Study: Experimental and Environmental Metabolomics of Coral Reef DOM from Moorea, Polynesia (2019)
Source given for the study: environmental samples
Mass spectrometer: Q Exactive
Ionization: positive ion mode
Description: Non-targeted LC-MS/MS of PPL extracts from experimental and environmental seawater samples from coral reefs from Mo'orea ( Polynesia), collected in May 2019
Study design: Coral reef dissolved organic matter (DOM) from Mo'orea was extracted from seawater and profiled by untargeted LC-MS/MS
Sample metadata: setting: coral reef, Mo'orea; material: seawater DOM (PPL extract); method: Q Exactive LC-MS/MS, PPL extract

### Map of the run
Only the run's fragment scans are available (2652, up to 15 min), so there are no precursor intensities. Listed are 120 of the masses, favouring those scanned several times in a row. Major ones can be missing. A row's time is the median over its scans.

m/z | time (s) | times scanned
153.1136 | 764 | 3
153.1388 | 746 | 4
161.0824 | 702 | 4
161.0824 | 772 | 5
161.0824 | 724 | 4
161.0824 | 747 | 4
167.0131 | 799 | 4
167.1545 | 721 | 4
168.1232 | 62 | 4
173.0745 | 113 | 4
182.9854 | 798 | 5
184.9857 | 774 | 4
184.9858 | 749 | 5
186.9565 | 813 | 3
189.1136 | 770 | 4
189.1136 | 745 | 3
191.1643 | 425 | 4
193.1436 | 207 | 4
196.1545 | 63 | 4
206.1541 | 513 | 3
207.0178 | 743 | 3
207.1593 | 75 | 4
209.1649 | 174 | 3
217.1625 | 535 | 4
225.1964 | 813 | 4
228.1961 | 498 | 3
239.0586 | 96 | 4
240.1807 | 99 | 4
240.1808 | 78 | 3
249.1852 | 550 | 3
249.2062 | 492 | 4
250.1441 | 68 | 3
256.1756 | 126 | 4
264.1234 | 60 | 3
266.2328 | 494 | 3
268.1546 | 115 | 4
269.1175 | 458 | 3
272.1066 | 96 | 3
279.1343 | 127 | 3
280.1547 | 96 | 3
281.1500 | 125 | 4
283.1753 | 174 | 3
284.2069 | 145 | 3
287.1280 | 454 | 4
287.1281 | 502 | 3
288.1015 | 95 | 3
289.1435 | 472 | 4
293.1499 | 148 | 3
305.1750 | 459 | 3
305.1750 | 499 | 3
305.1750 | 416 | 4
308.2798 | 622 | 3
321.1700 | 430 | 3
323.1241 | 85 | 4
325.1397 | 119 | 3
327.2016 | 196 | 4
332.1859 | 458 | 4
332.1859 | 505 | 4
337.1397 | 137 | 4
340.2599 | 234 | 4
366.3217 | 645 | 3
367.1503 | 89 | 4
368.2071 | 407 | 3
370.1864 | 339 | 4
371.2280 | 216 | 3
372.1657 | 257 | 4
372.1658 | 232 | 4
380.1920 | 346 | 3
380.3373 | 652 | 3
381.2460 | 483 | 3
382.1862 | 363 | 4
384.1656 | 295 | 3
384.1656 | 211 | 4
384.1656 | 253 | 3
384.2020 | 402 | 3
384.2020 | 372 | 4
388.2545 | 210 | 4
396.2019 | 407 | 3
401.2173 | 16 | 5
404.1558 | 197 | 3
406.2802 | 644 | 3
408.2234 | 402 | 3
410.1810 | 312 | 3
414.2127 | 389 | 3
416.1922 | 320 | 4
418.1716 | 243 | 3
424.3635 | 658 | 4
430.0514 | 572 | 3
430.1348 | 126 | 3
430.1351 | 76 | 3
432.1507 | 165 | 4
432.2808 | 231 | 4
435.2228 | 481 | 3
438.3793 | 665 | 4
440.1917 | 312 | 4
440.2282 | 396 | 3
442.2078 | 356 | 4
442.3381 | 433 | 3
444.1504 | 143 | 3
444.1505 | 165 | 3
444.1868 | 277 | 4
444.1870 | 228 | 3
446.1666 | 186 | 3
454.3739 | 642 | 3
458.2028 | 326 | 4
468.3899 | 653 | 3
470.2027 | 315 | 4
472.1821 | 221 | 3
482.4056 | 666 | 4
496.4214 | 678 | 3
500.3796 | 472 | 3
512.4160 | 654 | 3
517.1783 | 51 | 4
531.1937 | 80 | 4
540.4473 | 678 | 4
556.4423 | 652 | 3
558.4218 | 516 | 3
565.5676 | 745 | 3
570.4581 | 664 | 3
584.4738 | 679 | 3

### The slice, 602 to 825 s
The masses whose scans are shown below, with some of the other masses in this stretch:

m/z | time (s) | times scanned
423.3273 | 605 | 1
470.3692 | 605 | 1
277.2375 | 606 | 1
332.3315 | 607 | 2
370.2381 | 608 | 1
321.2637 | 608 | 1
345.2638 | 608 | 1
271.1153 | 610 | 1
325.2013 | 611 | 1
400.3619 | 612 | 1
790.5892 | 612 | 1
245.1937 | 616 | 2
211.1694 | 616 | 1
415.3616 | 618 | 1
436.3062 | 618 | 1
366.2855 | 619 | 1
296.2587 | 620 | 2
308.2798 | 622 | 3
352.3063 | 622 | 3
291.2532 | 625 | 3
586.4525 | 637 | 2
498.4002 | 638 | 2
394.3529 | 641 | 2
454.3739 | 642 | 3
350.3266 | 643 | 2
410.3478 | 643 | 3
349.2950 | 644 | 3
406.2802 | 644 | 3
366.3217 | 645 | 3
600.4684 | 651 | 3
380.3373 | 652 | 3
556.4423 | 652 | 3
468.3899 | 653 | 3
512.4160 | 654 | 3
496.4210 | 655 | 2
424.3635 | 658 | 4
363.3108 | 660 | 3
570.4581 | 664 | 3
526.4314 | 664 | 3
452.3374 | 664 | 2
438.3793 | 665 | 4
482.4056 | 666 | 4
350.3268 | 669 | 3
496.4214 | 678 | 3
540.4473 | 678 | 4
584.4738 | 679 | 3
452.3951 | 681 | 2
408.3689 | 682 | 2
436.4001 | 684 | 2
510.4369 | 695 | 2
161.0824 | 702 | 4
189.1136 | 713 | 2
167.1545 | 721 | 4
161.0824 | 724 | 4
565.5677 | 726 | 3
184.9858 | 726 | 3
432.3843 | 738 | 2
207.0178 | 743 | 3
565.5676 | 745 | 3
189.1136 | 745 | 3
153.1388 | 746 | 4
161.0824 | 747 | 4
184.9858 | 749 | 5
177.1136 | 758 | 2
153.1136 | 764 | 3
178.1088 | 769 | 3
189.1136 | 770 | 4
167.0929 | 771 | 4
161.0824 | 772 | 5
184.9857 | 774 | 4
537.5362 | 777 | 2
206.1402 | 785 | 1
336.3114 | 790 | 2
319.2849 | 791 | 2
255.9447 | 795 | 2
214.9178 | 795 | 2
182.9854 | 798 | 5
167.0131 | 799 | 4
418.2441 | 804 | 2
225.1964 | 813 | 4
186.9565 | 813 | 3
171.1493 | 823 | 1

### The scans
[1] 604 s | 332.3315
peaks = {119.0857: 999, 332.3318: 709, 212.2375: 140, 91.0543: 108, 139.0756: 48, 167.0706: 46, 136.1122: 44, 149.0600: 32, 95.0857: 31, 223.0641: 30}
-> [M]+ of C23H42N; a weak lead is dodecyl-[(4-ethylphenyl)methyl]-dimethylazanium, CCCCCCCCCCCC[N+](C)(C)Cc1ccc(CC)cc1 or something close to it. Class: Benzene and substituted derivatives.
Peaks:
91.0543: C7H7+
119.0857: C9H11+
136.1122: C9H14N+
212.2375: C14H30N+
332.3318: C23H42N+ precursor

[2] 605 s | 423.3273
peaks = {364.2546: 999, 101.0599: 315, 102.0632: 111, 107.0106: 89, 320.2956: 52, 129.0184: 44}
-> Mass differences fit C3H9N to 364.2546. Small ions: 101.0599 C5H9O2+. No formula scored well. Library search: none.

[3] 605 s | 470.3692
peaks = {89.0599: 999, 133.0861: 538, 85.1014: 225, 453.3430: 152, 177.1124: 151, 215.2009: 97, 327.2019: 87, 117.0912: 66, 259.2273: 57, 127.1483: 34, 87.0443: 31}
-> Tentatively CCCCCCCCCOCCOCCOCCOCCOCCOCCOCCO (C23H48O8, [M+NH4]+). Class: Organooxygen compounds.
Peaks:
85.1014: C6H13+
89.0599: C4H9O2+
117.0912: C6H13O2+
133.0861: C6H13O3+
177.1124: C8H17O4+
215.2009: C13H27O2+
327.2019: C14H31O8+
453.3430: C23H49O8+ (loss of NH3)
Ranked candidates for C23H48O8 [M+NH4]+:
CCCCCCCCCOCCOCCOCCOCCOCCOCCOCCO (62%)
something else (38%)

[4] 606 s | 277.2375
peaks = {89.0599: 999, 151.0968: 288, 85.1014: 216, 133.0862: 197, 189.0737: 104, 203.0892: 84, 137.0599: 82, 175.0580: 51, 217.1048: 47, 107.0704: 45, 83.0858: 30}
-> Likely 2-[2-(2-nonoxyethoxy)ethoxy]ethanol, CCCCCCCCCOCCOCCOCCO (C15H32O4, [M+H]+). Class: Organooxygen compounds.
Peaks:
85.1014: C6H13+
107.0704: C4H11O3+
151.0968: C6H15O4+
Ranked candidates for C15H32O4 [M+H]+:
2-[2-(2-nonoxyethoxy)ethoxy]ethanol, CCCCCCCCCOCCOCCOCCO (71%)
2-[2-[2-(2-methyloctoxy)ethoxy]ethoxy]ethanol, CCCCCCC(C)COCCOCCOCCO (3%)
something else (26%)

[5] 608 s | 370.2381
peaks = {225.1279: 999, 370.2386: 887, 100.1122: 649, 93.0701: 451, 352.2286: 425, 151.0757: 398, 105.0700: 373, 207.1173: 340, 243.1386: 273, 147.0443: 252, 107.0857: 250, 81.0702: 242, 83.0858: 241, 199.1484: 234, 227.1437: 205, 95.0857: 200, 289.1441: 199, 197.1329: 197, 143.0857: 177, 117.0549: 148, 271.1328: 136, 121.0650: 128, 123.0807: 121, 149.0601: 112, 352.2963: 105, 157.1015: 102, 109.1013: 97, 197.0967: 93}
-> The ion is C23H32NO3+.
Peaks:
81.0702: C6H9+
83.0858: C6H11+
93.0701: C7H9+
95.0857: C7H11+
100.1122: C6H14N+
105.0700: C8H9+
107.0857: C8H11+
109.1013: C8H13+
117.0549: C5H9O3+
121.0650: C8H9O+
123.0807: C8H11O+
143.0857: C11H11+
147.0443: C9H7O2+
149.0601: C9H9O2+
151.0757: C9H11O2+
157.1015: C12H13+
197.0967: C14H13O+
197.1329: C15H17+
199.1484: C15H19+
207.1173: C16H15+
225.1279: C16H17O+
227.1437: C16H19O+
243.1386: C16H19O2+
271.1328: C17H19O3+ (loss of C6H13N)
352.2286: C23H30NO2+ (loss of H2O)
370.2386: C23H32NO3+ precursor

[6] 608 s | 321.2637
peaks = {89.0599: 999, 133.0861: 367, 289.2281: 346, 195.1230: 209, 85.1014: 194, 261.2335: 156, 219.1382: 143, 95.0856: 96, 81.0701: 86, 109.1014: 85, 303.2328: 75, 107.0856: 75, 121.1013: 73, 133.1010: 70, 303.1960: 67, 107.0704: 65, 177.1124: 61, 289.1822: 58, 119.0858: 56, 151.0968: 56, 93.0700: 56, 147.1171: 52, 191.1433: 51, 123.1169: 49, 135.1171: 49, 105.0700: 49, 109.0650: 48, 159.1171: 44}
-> [M+H]+ of C17H36O5; a weak lead is 2-[2-[2-(2-nonoxyethoxy)ethoxy]ethoxy]ethanol, CCCCCCCCCOCCOCCOCCOCCO or something close to it. Class: Organooxygen compounds.
Peaks:
81.0701: C6H9+
85.1014: C6H13+
93.0700: C7H9+
95.0856: C7H11+
105.0700: C8H9+
107.0704: C4H11O3+
107.0856: C8H11+
109.0650: C7H9O+
109.1014: C8H13+
119.0858: C9H11+
121.1013: C9H13+
123.1169: C9H15+
133.1010: C10H13+
135.1171: C10H15+
147.1171: C11H15+
151.0968: C6H15O4+
159.1171: C12H15+
195.1230: C8H19O5+
Ranked candidates for C17H36O5 [M+H]+:
2-[2-[2-(2-nonoxyethoxy)ethoxy]ethoxy]ethanol, CCCCCCCCCOCCOCCOCCOCCO (19%)
something else (81%)

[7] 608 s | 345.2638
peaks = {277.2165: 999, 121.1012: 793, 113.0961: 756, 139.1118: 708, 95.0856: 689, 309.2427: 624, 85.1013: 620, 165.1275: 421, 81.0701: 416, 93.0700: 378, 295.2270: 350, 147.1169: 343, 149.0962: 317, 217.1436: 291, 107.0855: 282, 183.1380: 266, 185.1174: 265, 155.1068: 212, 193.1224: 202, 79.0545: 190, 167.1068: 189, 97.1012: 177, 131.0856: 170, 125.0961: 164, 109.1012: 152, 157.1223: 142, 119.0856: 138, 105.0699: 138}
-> Tentatively the lipid FA 18:1;O3 methyl ester (C19H36O5, [M+H]+).
Peaks:
79.0545: C6H7+
81.0701: C6H9+
85.1013: C6H13+
93.0700: C7H9+
95.0856: C7H11+
97.1012: C7H13+
105.0699: C8H9+
107.0855: C8H11+
109.1012: C8H13+
113.0961: C7H13O+
119.0856: C9H11+
121.1012: C9H13+
125.0961: C8H13O+
131.0856: C10H11+
139.1118: C9H15O+
147.1169: C11H15+
149.0962: C10H13O+
155.1068: C9H15O2+
157.1223: C9H17O2+
165.1275: C11H17O+
167.1068: C10H15O2+
183.1380: C11H19O2+
185.1174: C10H17O3+
217.1436: C11H21O4+
277.2165: C18H29O2+
295.2270: C18H31O3+
309.2427: C19H33O3+ (loss of 2 H2O)

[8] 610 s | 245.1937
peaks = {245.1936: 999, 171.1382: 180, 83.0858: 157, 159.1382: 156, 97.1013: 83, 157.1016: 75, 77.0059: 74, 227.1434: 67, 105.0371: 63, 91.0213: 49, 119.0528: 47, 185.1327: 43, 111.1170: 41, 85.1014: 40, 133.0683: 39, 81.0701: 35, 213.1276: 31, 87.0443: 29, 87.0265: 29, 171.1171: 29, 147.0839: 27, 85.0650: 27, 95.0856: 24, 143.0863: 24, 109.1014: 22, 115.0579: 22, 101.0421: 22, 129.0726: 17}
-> Likely formula C14H28OS ([M+H]+, ion C14H29OS+). A better scan would help confirm this.
Peaks:
77.0059: C2H5OS+
81.0701: C6H9+
83.0858: C6H11+
85.0650: C5H9O+
85.1014: C6H13+
87.0265: C4H7S+
91.0213: C3H7OS+
95.0856: C7H11+
97.1013: C7H13+
101.0421: C5H9S+
105.0371: C4H9OS+
109.1014: C8H13+
111.1170: C8H15+
115.0579: C6H11S+
119.0528: C5H11OS+
129.0726: C7H13S+
133.0683: C6H13OS+
147.0839: C7H15OS+ (loss of C7H14)
245.1936: C14H29OS+ precursor

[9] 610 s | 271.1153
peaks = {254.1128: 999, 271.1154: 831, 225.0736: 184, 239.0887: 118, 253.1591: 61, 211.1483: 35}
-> Mass differences fit CH4O to 239.0887, C2H6O to 225.0736. Tentative formulas, best first: C17H19OS+, score 0.55. Assuming C17H19OS+: peaks explained: 239.0887 C16H15S+, 225.0736 C15H13S+. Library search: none.

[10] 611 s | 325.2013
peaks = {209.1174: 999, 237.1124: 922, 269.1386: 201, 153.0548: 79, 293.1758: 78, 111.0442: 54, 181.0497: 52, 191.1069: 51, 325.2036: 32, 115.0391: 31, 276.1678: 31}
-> Likely formula C18H28O5 ([M+H]+, ion C18H29O5+).
Peaks:
111.0442: C6H7O2+
153.0548: C8H9O3+
181.0497: C9H9O4+
191.1069: C12H15O2+
209.1174: C12H17O3+
237.1124: C13H17O4+ (loss of C5H12O)
269.1386: C14H21O5+ (loss of C4H8)
293.1758: C17H25O4+ (loss of CH4O)
325.2036: C18H29O5+ precursor

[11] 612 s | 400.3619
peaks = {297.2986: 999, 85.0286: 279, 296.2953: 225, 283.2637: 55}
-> Ion formula probably C23H47N2O3+. What was isolated is the M+1 isotope of that ion.

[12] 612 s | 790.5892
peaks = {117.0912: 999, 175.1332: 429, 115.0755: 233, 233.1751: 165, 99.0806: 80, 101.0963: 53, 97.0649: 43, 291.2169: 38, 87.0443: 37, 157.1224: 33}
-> Likely CC(O)COC(C)COC(C)COC(C)COC(C)COC(C)COC(C)COC(C)COC(C)COC(C)COC(C)COC(C)COC(C)CO (C39H80O14, [M+NH4]+). Class: Organooxygen compounds.
Peaks:
97.0649: C6H9O+
99.0806: C6H11O+
101.0963: C6H13O+
115.0755: C6H11O2+
117.0912: C6H13O2+
175.1332: C9H19O3+
233.1751: C12H25O4+
Ranked candidates for C39H80O14 [M+NH4]+:
CC(O)COC(C)COC(C)COC(C)COC(C)COC(C)COC(C)COC(C)COC(C)COC(C)COC(C)COC(C)COC(C)CO (76%)
something else (24%)

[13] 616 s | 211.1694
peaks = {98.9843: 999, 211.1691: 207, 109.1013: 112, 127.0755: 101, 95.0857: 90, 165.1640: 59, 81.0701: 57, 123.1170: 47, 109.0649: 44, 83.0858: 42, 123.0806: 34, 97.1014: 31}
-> Likely formula C13H22O2 ([M+H]+, ion C13H23O2+). Much of the strong signal is not assigned to this ion.

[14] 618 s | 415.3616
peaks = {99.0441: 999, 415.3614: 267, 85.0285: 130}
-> Likely the lipid CAR 17:0 (C24H48NO4, [M]+). What was isolated is the M+1 isotope of that ion.

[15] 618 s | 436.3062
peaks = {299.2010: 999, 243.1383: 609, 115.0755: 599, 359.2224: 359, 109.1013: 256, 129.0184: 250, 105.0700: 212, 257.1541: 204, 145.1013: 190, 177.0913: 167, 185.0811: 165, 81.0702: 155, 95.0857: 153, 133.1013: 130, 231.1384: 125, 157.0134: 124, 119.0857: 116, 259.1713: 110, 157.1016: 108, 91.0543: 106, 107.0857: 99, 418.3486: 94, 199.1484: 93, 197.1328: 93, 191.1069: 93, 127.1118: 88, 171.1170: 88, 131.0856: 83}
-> Likely formula C25H38O5 ([M+NH4]+, ion C25H42NO5+).
Peaks:
81.0702: C6H9+
91.0543: C7H7+
95.0857: C7H11+
105.0700: C8H9+
107.0857: C8H11+
109.1013: C8H13+
115.0755: C6H11O2+
119.0857: C9H11+
127.1118: C8H15O+
129.0184: C5H5O4+
131.0856: C10H11+
133.1013: C10H13+
145.1013: C11H13+
157.0134: C6H5O5+
157.1016: C12H13+
171.1170: C13H15+
177.0913: C11H13O2+
185.0811: C9H13O4+
191.1069: C12H15O2+
197.1328: C15H17+
199.1484: C15H19+
231.1384: C15H19O2+
359.2224: C22H31O4+

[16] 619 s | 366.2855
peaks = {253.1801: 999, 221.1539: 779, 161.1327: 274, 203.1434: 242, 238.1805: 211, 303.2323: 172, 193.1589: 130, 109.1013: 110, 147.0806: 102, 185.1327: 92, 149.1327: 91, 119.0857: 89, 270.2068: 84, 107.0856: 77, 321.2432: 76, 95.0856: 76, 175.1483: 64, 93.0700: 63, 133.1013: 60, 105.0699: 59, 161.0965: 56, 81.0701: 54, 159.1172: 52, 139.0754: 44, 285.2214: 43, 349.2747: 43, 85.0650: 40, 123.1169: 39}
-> Ion formula probably C18H40NO6+. A better scan would help confirm this.
Peaks:
81.0701: C6H9+
93.0700: C7H9+
95.0856: C7H11+
105.0699: C8H9+
107.0856: C8H11+
109.1013: C8H13+
119.0857: C9H11+
133.1013: C10H13+
139.0754: C8H11O2+
147.0806: C10H11O+
149.1327: C11H17+
159.1172: C12H15+
161.0965: C11H13O+
161.1327: C12H17+
175.1483: C13H19+
185.1327: C14H17+
193.1589: C13H21O+
253.1801: C15H25O3+
270.2068: C15H28NO3+

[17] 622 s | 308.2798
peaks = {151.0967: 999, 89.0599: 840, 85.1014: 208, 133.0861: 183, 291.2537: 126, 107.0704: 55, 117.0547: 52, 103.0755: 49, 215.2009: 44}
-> [M+NH4]+ of C16H34O4; a weak lead is 2-[2-(2-decoxyethoxy)ethoxy]ethanol, CCCCCCCCCCOCCOCCOCCO or something close to it. Class: Organooxygen compounds.
Peaks:
85.1014: C6H13+
103.0755: C5H11O2+
107.0704: C4H11O3+
117.0547: C5H9O3+
151.0967: C6H15O4+
215.2009: C13H27O2+
291.2537: C16H35O4+ (loss of NH3)

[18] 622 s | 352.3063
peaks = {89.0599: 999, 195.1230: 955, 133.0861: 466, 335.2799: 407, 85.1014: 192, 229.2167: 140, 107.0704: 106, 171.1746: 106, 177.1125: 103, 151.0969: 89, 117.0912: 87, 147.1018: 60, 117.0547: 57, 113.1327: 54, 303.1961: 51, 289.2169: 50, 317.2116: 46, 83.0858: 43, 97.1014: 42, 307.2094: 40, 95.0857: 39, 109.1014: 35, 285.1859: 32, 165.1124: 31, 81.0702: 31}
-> Mass differences fit NH3 to 335.2799. Small ions: 151.0969 C6H15O4+, 147.1018 C7H15O3+, 133.0861 C6H13O3+, 117.0912 C6H13O2+, 117.0547 C5H9O3+, 113.1327 C8H17+, 107.0704 C4H11O3+, 89.0599 C4H9O2+, 85.1014 C6H13+. No formula scored well. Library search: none.

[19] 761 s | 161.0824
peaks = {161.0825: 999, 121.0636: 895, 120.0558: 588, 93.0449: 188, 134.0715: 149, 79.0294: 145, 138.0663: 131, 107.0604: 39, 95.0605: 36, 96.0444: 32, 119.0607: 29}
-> The ion is C8H9N4+.
Peaks:
79.0294: C4H3N2+ (loss of C4H6N2)
93.0449: C5H5N2+ (loss of C3H4N2)
107.0604: C6H7N2+ (loss of C2H2N2)
120.0558: C6H6N3+ (loss of C2H3N)
121.0636: C6H7N3+•
134.0715: C7H8N3+ (loss of HCN)
161.0825: C8H9N4+ precursor

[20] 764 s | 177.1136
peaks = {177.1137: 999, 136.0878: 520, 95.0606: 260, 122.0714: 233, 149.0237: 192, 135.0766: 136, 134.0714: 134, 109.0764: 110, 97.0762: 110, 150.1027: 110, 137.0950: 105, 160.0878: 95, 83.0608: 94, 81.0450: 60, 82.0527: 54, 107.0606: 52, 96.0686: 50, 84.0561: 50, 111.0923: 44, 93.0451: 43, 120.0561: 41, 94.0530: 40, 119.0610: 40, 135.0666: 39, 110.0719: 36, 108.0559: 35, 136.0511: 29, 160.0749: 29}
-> The ion is C9H13N4+.
Peaks:
81.0450: C4H5N2+ (loss of C5H8N2)
83.0608: C4H7N2+ (loss of C5H6N2)
84.0561: C3H6N3+ (loss of C6H7N)
93.0451: C5H5N2+ (loss of C4H8N2)
95.0606: C5H7N2+ (loss of C4H6N2)
97.0762: C5H9N2+ (loss of C4H4N2)
107.0606: C6H7N2+ (loss of C3H6N2)
108.0559: C5H6N3+ (loss of C4H7N)
109.0764: C6H9N2+ (loss of C3H4N2)
110.0719: C5H8N3+ (loss of C4H5N)
111.0923: C6H11N2+ (loss of C3H2N2)
119.0610: C7H7N2+ (loss of C2H6N2)
120.0561: C6H6N3+ (loss of C3H7N)
122.0714: C6H8N3+ (loss of C3H5N)
134.0714: C7H8N3+ (loss of C2H5N)
135.0666: C6H7N4+ (loss of C3H6)
136.0878: C7H10N3+ (loss of C2H3N)
137.0950: C7H11N3+•
150.1027: C8H12N3+ (loss of HCN)
160.0878: C9H10N3+ (loss of NH3)
177.1137: C9H13N4+ precursor

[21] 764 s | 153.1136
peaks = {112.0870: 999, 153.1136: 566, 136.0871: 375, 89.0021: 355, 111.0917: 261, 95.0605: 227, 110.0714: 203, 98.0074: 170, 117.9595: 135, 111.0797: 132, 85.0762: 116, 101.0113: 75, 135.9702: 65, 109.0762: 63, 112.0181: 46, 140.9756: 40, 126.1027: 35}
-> The ion is C7H13N4+.
Peaks:
85.0762: C4H9N2+ (loss of C3H4N2)
95.0605: C5H7N2+ (loss of C2H6N2)
109.0762: C6H9N2+ (loss of CH4N2)
110.0714: C5H8N3+ (loss of C2H5N)
111.0917: C6H11N2+ (loss of CH2N2)
112.0870: C5H10N3+ (loss of C2H3N)
136.0871: C7H10N3+ (loss of NH3)
153.1136: C7H13N4+ precursor

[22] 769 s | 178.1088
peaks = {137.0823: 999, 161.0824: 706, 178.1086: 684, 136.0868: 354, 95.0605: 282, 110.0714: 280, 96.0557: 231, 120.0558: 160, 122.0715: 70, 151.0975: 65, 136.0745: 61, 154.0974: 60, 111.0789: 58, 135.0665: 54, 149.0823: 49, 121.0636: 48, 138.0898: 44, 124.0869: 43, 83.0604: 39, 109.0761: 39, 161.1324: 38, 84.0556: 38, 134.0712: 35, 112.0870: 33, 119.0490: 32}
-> The ion is C8H12N5+.
Peaks:
95.0605: C5H7N2+ (loss of C3H5N3)
96.0557: C4H6N3+ (loss of C4H6N2)
110.0714: C5H8N3+ (loss of C3H4N2)
120.0558: C6H6N3+ (loss of C2H6N2)
122.0715: C6H8N3+ (loss of C2H4N2)
124.0869: C6H10N3+ (loss of C2H2N2)
135.0665: C6H7N4+ (loss of C2H5N)
136.0868: C7H10N3+ (loss of CH2N2)
137.0823: C6H9N4+ (loss of C2H3N)
149.0823: C7H9N4+ (loss of CH3N)
151.0975: C7H11N4+ (loss of HCN)
161.0824: C8H9N4+ (loss of NH3)
178.1086: C8H12N5+ precursor

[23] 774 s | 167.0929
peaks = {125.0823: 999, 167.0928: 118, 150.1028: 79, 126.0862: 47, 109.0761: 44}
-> Likely formula C7H10N4O ([M+H]+, ion C7H11N4O+). Class: Organonitrogen compounds.
Peaks:
109.0761: C6H9N2+ (loss of CH2N2O)
125.0823: C5H9N4+ (loss of C2H2O)
167.0928: C7H11N4O+ precursor
Ranked candidates for C7H10N4O [M+H]+:
CC(=O)Nc1nc(C)nc(C)n1 (in silico) (6%)
CC(=O)Nc1nnc(C)c(C)n1 (in silico) (5%)
N-[6-(methylamino)pyrimidin-4-yl]acetamide, CNc1cc(NC(C)=O)ncn1 (4%)
something else (85%)

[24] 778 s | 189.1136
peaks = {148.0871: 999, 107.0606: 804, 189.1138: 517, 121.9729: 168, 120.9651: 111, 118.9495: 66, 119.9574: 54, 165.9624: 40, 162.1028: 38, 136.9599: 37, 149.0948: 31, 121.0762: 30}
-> The ion is C10H13N4+.
Peaks:
107.0606: C6H7N2+ (loss of C4H6N2)
148.0871: C8H10N3+ (loss of C2H3N)
189.1138: C10H13N4+ precursor

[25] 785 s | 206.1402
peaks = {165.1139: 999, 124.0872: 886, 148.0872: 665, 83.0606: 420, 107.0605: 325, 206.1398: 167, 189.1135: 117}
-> The ion is C10H16N5+.
Peaks:
83.0606: C4H7N2+
107.0605: C6H7N2+ (loss of C4H9N3)
124.0872: C6H10N3+ (loss of C4H6N2)
148.0872: C8H10N3+ (loss of C2H6N2)
165.1139: C8H13N4+ (loss of C2H3N)
189.1135: C10H13N4+ (loss of NH3)
206.1398: C10H16N5+ precursor

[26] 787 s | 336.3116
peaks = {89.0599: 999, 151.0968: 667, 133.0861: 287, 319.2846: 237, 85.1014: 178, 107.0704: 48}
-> Likely Triethylene Glycol Monododecyl Ether, CCCCCCCCCCCCOCCOCCOCCO or a close isomer (C18H38O4, [M+NH4]+). Class: Organooxygen compounds.
Peaks:
85.1014: C6H13+
107.0704: C4H11O3+
151.0968: C6H15O4+
319.2846: C18H39O4+ (loss of NH3)

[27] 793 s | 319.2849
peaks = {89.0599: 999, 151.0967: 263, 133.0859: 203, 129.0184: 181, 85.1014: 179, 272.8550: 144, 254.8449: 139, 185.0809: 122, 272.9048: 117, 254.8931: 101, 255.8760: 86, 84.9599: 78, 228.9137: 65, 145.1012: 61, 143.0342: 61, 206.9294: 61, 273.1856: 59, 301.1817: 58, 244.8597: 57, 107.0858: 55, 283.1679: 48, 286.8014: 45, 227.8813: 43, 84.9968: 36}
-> Elutes with scan 26, and together they fit one molecule, C18H38O4, as [M+NH4]+ there and [M+H]+ here. The ion is then C18H39O4+.
Peaks:
85.1014: C6H13+
107.0858: C8H11+
151.0967: C6H15O4+
Ranked candidates for C18H38O4 [M+H]+:
Triethylene Glycol Monododecyl Ether, CCCCCCCCCCCCOCCOCCOCCO (17%)
something else (83%)

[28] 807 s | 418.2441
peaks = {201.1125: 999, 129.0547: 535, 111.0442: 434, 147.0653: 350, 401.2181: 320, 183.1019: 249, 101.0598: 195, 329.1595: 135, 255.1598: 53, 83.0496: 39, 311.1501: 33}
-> Level 3: C20H32O8 | [M+NH4]+ | (AA-BD)2 cylic or isomer | O=C1CCCCC(=O)OCCCCOC(=O)CCCCC(=O)OCCCCO1.
Peaks:
83.0496: C5H7O+
101.0598: C5H9O2+
111.0442: C6H7O2+
129.0547: C6H9O3+
147.0653: C6H11O4+
183.1019: C10H15O3+
201.1125: C10H17O4+
255.1598: C14H23O4+
401.2181: C20H33O8+ (loss of NH3)

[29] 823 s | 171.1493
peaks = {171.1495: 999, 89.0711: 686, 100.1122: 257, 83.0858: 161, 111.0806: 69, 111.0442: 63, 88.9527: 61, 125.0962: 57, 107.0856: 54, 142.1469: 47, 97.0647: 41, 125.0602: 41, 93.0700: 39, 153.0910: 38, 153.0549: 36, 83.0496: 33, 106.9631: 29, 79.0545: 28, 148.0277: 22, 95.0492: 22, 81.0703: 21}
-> Likely formula C9H18N2O ([M+H]+, ion C9H19N2O+).
Peaks:
79.0545: C6H7+
83.0496: C5H7O+ (loss of C4H12N2)
83.0858: C6H11+ (loss of C3H8N2O)
89.0711: C3H9N2O+ (loss of C6H10)
93.0700: C7H9+
97.0647: C6H9O+ (loss of C3H10N2)
100.1122: C6H14N+ (loss of C3H5NO)
107.0856: C8H11+
111.0806: C7H11O+ (loss of C2H8N2)
125.0962: C8H13O+ (loss of CH6N2)
171.1495: C9H19N2O+ precursor

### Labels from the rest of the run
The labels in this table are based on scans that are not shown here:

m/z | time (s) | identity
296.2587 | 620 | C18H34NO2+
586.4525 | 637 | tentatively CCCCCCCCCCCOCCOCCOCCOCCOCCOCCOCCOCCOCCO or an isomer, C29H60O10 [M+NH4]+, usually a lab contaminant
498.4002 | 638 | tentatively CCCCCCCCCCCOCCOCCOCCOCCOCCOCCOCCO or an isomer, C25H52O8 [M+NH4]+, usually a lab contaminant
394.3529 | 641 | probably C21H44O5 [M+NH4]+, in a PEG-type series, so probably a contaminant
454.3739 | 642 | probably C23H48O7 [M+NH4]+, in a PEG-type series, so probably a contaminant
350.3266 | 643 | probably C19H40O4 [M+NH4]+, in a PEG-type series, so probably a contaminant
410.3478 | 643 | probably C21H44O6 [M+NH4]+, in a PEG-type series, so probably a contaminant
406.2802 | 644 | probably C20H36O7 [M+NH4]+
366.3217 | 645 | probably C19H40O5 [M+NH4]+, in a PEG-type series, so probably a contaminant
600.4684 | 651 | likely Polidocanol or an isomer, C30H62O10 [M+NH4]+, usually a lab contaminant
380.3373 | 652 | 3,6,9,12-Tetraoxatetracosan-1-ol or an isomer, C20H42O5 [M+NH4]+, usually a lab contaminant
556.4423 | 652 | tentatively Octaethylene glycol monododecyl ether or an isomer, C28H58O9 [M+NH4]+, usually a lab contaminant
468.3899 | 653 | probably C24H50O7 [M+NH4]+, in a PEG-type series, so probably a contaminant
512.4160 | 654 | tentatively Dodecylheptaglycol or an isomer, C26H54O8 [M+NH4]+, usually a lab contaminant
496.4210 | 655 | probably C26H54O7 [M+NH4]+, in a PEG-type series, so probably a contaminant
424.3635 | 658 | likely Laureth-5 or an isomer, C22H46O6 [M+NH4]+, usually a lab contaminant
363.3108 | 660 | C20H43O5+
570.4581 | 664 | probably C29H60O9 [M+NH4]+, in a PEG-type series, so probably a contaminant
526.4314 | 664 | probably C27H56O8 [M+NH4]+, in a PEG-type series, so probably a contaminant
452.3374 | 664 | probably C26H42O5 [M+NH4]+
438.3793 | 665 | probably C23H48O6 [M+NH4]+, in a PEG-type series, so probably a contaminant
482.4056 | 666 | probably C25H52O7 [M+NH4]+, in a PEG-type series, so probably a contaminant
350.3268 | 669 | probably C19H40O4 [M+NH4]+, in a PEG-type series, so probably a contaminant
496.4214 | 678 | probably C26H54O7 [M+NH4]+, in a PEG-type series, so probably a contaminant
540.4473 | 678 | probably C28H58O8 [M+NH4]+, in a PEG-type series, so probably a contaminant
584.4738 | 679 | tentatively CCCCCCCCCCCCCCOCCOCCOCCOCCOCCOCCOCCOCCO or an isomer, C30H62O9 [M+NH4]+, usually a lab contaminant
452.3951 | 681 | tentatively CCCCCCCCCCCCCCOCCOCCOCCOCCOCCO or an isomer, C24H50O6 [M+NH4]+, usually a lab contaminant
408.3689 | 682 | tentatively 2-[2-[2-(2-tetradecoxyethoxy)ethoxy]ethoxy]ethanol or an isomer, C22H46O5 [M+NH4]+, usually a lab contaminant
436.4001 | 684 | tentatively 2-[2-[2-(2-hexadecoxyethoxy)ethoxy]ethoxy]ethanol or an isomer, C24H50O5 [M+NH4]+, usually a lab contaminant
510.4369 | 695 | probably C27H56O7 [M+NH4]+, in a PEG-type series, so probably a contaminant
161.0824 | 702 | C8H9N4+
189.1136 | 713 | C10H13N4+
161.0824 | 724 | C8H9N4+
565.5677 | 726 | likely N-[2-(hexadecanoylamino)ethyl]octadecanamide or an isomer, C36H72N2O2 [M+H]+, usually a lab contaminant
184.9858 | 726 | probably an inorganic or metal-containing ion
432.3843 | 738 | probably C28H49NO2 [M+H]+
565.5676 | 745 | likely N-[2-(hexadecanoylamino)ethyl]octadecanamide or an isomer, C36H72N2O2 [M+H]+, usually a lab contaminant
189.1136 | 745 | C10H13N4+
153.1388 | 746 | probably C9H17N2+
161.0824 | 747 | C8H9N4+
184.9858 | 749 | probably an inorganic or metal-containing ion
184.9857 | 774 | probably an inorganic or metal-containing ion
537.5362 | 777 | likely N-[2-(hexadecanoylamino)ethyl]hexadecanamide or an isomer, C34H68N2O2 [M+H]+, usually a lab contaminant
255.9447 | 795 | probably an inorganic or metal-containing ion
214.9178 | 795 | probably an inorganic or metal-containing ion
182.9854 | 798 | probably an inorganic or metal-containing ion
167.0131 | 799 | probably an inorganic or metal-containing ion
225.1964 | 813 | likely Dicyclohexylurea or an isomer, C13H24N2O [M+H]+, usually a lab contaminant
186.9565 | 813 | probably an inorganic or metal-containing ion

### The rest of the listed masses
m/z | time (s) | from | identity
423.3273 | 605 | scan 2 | no label
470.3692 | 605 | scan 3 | tentatively CCCCCCCCCOCCOCCOCCOCCOCCOCCOCCO, C23H48O8 [M+NH4]+, usually a lab contaminant
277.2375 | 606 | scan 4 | likely 2-[2-(2-nonoxyethoxy)ethoxy]ethanol, C15H32O4 [M+H]+, usually a lab contaminant
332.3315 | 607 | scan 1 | tentatively dodecyl-[(4-ethylphenyl)methyl]-dimethylazanium or an isomer, C23H42N [M]+, usually a lab contaminant
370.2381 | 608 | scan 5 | C23H32NO3+
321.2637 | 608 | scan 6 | tentatively 2-[2-[2-(2-nonoxyethoxy)ethoxy]ethoxy]ethanol or an isomer, C17H36O5 [M+H]+, usually a lab contaminant
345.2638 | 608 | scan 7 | tentatively FA 18:1;O3 methyl ester, C19H36O5 [M+H]+
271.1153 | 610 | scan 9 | no label
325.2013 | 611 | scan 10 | probably C18H28O5 [M+H]+
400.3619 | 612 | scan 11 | perhaps an isotope peak of C23H47N2O3+
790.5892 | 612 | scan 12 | likely CC(O)COC(C)COC(C)COC(C)COC(C)COC(C)COC(C)COC(C)COC(C)COC(C)COC(C)COC(C)COC(C)CO, C39H80O14 [M+NH4]+, usually a lab contaminant
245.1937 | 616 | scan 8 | probably C14H28OS [M+H]+
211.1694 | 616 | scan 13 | probably C13H22O2 [M+H]+ (the spectrum may be mixed)
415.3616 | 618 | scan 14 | perhaps an isotope peak of C24H48NO4+
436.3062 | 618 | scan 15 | probably C25H38O5 [M+NH4]+
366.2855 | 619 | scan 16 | tentatively C18H40NO6+
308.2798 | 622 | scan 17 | tentatively 2-[2-(2-decoxyethoxy)ethoxy]ethanol or an isomer, C16H34O4 [M+NH4]+, usually a lab contaminant
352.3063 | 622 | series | likely a PEG-type polymer or detergent, one of a series 44.026 Da apart in neutral mass
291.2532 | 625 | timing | probably [M+H]+ of the molecule that gives 308.2798 (tentatively 2-[2-(2-decoxyethoxy)ethoxy]ethanol or an isomer), usually a lab contaminant
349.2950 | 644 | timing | probably [M+H]+ of the molecule that gives 366.3217 (C19H40O5), in a PEG-type series, so probably a contaminant
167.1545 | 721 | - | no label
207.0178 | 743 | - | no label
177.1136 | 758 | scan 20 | C9H13N4+
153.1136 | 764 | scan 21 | C7H13N4+
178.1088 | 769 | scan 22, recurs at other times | C8H12N5+ (perhaps background, or a peak's tail)
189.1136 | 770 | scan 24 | C10H13N4+
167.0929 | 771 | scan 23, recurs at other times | probably C7H10N4O [M+H]+ (perhaps background, or a peak's tail)
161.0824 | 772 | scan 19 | C8H9N4+
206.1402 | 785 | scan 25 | C10H16N5+
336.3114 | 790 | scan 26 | likely Triethylene Glycol Monododecyl Ether or an isomer, C18H38O4 [M+NH4]+, usually a lab contaminant
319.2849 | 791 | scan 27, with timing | probably [M+H]+ of the molecule that gives 336.3114 (likely Triethylene Glycol Monododecyl Ether or an isomer), usually a lab contaminant
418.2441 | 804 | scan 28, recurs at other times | tentatively (AA-BD)2 cylic or an isomer, C20H32O8 [M+NH4]+, usually a lab contaminant (perhaps background, or a peak's tail)
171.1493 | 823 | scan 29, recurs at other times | probably C9H18N2O [M+H]+ (perhaps background, or a peak's tail)

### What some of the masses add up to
- At 622 s, 2 masses probably come from one molecule, tentatively 2-[2-(2-decoxyethoxy)ethoxy]ethanol or an isomer (C16H34O4), usually a lab contaminant: 308.2798 [M+NH4]+ and 291.2532 [M+H]+.
- At 645 s, 2 masses probably come from one molecule, C19H40O5, in a PEG-type series, so probably a contaminant: 366.3217 [M+NH4]+ and 349.2950 [M+H]+.
- At 790 s, 2 masses probably come from one molecule, likely Triethylene Glycol Monododecyl Ether or an isomer (C18H38O4), usually a lab contaminant: 336.3114 [M+NH4]+ and 319.2849 [M+H]+.